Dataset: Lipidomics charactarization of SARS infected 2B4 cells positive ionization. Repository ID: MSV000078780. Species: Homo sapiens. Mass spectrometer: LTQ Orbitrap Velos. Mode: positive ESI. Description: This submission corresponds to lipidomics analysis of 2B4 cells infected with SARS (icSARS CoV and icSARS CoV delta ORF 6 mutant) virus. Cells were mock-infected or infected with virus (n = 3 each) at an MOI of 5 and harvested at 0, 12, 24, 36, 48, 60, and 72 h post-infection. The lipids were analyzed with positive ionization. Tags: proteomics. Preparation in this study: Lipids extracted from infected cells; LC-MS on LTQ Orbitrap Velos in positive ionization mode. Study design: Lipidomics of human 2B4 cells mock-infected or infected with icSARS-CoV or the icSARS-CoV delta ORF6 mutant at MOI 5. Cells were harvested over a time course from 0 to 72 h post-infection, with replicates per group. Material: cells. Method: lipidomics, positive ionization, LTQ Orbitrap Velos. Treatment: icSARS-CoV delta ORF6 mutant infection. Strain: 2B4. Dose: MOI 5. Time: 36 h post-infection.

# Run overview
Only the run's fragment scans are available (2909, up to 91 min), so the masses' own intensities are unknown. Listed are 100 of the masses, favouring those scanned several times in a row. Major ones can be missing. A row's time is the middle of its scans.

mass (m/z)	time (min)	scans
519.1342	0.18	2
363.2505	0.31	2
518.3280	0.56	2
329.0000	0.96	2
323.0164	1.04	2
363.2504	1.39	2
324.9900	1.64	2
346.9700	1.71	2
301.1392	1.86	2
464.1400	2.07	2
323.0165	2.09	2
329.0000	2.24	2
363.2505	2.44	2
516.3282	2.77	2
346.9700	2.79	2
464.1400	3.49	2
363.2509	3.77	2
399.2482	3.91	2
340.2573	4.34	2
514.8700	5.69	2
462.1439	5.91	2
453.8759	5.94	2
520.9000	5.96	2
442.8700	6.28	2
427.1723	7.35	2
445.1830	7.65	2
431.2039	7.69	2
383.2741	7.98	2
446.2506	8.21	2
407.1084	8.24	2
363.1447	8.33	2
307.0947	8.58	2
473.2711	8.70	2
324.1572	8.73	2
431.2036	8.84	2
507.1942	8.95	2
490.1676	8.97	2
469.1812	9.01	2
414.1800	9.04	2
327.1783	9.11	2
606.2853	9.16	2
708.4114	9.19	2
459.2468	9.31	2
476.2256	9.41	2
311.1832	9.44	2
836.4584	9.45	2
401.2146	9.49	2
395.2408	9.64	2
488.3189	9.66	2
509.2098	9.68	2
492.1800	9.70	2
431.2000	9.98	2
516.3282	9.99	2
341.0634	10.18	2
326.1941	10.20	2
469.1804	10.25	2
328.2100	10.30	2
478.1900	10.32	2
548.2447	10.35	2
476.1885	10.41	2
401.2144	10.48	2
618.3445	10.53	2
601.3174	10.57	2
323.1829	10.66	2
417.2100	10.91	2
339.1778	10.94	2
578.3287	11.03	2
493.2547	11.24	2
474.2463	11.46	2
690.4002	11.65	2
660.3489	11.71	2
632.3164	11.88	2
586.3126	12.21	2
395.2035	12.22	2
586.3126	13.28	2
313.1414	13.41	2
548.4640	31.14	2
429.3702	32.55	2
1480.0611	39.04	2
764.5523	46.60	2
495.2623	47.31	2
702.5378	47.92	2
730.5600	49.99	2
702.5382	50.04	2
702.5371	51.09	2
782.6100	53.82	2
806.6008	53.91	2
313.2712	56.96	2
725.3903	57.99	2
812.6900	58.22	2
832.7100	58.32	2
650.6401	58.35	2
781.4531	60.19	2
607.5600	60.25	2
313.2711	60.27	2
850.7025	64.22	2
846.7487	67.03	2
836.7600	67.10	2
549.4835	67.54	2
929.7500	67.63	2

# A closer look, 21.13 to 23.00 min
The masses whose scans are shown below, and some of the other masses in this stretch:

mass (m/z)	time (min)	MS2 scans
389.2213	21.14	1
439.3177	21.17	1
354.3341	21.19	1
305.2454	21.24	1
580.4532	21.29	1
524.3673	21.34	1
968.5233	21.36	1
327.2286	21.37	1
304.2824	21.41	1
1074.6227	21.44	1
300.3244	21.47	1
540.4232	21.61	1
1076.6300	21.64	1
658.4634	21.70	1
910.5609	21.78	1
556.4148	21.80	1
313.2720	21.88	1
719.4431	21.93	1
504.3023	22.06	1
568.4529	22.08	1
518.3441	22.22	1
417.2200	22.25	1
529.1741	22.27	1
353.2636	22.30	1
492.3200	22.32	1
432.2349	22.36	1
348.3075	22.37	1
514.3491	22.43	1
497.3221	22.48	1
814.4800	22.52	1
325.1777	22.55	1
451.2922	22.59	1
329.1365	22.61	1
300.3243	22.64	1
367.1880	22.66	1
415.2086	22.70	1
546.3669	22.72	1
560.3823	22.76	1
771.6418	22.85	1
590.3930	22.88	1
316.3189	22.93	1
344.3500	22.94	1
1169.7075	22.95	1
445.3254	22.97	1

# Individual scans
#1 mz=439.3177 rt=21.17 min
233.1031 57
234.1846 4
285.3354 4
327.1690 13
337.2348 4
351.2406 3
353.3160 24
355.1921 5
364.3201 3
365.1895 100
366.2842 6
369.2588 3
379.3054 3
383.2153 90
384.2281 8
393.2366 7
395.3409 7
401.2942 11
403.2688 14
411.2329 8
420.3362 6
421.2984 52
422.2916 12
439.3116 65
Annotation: Mass differences fit NH3 to 422.2916, C3H2O3 to 353.3160.

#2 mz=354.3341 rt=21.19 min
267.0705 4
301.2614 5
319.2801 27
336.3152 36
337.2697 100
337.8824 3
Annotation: Tentative composition C22H44NO2+. A better scan would help confirm this. Some main peaks are unassigned, so the spectrum may be mixed.

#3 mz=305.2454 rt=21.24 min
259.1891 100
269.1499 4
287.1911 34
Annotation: Tentative composition C20H33O2+. A better scan would help confirm this. Some main peaks are unassigned, so the spectrum may be mixed.

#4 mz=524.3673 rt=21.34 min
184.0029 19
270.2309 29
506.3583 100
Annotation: Tentative composition C26H55NO7P+. A better scan would help confirm this. (p = 0.90).
Peak formulas, by exact mass: 506.3583 C26H53NO6P+ loss of H2O

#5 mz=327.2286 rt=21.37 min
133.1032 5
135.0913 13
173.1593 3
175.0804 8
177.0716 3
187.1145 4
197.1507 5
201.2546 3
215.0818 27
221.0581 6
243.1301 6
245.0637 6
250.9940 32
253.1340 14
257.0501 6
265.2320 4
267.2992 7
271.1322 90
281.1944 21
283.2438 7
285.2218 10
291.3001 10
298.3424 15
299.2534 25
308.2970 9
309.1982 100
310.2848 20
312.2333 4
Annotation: Tentative composition C22H31O2+. A better scan would help confirm this. Some main peaks are unassigned, so the spectrum may be mixed.

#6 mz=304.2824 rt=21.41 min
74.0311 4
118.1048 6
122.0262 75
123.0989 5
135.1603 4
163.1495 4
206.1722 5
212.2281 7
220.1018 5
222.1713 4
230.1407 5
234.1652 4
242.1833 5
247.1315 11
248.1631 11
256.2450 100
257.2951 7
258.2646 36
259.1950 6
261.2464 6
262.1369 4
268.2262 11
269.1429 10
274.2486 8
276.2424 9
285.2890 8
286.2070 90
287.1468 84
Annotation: Tentative composition C17H38NO3+. A better scan would help confirm this. Some main peaks are unassigned, so the spectrum may be mixed.

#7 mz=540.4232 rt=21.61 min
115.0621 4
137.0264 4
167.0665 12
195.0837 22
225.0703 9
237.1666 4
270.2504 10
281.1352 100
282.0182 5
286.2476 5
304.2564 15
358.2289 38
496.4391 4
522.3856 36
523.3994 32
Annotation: Tentative composition C31H58NO6+. (p = 0.58).
Peak formulas, by exact mass: 523.3994 C31H55O6+ loss of NH3 | 281.1352 C15H21O5+ | 237.1666 C11H25O5+ | 195.0837 C7H15O6+

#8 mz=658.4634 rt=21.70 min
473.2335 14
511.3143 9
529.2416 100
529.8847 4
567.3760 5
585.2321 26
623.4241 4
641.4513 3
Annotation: Composition C39H64NO7+; not identified further. A better scan would help confirm this. Some main peaks are unassigned, so the spectrum may be mixed.

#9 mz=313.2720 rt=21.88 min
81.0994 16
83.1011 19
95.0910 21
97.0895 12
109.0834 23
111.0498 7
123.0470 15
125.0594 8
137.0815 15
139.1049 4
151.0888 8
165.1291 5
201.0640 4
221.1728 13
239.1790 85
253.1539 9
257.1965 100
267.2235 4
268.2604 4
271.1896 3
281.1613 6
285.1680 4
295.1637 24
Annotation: Tentative composition C19H37O3+. A better scan would help confirm this. Some main peaks are unassigned, so the spectrum may be mixed.

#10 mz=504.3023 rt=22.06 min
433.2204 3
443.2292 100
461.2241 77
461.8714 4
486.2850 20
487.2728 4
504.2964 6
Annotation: Tentative composition C23H48NNaO7P+. A better scan would help confirm this. Some main peaks are unassigned, so the spectrum may be mixed.

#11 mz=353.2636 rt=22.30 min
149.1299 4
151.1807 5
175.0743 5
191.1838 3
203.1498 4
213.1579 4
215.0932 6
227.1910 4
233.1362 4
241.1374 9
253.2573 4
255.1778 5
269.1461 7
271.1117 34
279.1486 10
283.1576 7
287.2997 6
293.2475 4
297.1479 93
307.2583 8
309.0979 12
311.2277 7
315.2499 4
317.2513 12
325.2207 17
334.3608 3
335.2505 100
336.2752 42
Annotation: Tentative composition C19H38NaO4+. Another ion of the same compound would help confirm this.

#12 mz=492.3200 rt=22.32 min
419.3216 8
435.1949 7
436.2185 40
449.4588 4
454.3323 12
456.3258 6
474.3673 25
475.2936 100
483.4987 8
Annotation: Tentative composition C28H47NO4P+. Another ion of the same compound would help confirm this. (p = 0.61).
Peak formulas, by exact mass: 475.2936 C28H44O4P+ loss of NH3

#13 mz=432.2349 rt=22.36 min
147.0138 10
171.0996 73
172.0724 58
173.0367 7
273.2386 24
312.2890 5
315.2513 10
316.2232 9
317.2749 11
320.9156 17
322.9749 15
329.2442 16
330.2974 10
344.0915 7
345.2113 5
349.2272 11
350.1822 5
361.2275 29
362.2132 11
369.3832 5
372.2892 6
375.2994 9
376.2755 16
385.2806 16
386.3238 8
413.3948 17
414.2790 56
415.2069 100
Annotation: Tentative formulas, best first: C19H34N3O8+ 0.11. Mass differences fit NH3 to 415.2069.

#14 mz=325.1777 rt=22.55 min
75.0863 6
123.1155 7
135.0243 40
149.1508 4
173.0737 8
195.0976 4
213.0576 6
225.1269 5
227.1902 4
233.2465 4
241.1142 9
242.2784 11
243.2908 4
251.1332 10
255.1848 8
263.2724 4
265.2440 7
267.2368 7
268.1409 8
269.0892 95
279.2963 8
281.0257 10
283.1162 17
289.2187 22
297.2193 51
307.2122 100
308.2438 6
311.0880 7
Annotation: Tentative composition C21H25O3+. A better scan would help confirm this. Some main peaks are unassigned, so the spectrum may be mixed.

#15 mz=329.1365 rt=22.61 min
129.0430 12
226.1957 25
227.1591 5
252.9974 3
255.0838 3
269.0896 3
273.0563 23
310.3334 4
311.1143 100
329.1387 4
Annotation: Tentative composition C19H21O5+. A better scan would help confirm this. Some main peaks are unassigned, so the spectrum may be mixed.

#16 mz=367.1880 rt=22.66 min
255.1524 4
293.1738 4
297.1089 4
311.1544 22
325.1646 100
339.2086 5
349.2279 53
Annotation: Tentative composition C23H27O4+. A better scan would help confirm this. Some main peaks are unassigned, so the spectrum may be mixed.

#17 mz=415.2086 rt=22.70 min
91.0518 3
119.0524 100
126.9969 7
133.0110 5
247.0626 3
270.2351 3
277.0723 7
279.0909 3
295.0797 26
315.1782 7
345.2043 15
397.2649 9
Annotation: Tentative composition C24H31O6+. A better scan would help confirm this. Some main peaks are unassigned, so the spectrum may be mixed.

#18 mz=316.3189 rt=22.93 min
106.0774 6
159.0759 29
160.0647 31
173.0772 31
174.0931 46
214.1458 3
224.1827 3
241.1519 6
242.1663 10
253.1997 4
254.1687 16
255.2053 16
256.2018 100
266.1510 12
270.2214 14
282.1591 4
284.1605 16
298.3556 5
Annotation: Tentative composition C19H42NO2+. A better scan would help confirm this. Some main peaks are unassigned, so the spectrum may be mixed.

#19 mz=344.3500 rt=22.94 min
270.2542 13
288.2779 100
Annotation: Composition C21H46NO2+; not identified further. A better scan would help confirm this. Some main peaks are unassigned, so the spectrum may be mixed.

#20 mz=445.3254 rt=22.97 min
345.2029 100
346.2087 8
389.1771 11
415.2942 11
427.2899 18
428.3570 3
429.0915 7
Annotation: Tentative formulas, best first: C23H45N2O6+ 0.10.

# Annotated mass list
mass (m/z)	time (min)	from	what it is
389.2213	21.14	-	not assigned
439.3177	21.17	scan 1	not assigned
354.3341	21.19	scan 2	tentatively C22H44NO2+ (the spectrum may be mixed)
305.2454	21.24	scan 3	tentatively C20H33O2+ (the spectrum may be mixed)
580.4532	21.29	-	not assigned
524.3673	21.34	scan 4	tentatively C26H55NO7P+
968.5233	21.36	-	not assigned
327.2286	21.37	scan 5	tentatively C22H31O2+ (the spectrum may be mixed)
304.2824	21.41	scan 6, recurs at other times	tentatively C17H38NO3+ (the spectrum may be mixed) (perhaps background, or a peak's tail)
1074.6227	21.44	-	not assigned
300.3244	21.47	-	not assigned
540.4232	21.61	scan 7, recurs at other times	tentatively C31H58NO6+ (perhaps background, or a peak's tail)
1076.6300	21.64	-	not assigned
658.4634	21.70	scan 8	probably C39H64NO7+ (the spectrum may be mixed)
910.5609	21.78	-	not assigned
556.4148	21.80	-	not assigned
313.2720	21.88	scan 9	tentatively C19H37O3+ (the spectrum may be mixed)
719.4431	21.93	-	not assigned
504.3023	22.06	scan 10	tentatively C23H48NNaO7P+ (the spectrum may be mixed)
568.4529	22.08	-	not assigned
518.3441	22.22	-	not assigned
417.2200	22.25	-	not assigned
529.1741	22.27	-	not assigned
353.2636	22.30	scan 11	tentatively C19H38NaO4+
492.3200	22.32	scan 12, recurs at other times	tentatively C28H47NO4P+ (perhaps background, or a peak's tail)
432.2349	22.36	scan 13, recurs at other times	not assigned (perhaps background, or a peak's tail)
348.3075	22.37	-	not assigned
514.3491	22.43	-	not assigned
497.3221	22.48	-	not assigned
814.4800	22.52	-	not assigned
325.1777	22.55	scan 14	tentatively C21H25O3+ (the spectrum may be mixed)
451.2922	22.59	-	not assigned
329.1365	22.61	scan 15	tentatively C19H21O5+ (the spectrum may be mixed)
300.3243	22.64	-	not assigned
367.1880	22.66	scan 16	tentatively C23H27O4+ (the spectrum may be mixed)
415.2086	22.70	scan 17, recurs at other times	tentatively C24H31O6+ (the spectrum may be mixed) (perhaps background, or a peak's tail)
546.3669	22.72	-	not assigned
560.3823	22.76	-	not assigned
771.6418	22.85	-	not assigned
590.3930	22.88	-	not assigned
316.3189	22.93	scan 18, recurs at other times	tentatively C19H42NO2+ (the spectrum may be mixed) (perhaps background, or a peak's tail)
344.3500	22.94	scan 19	probably C21H46NO2+ (the spectrum may be mixed)
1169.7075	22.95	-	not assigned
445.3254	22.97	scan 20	not assigned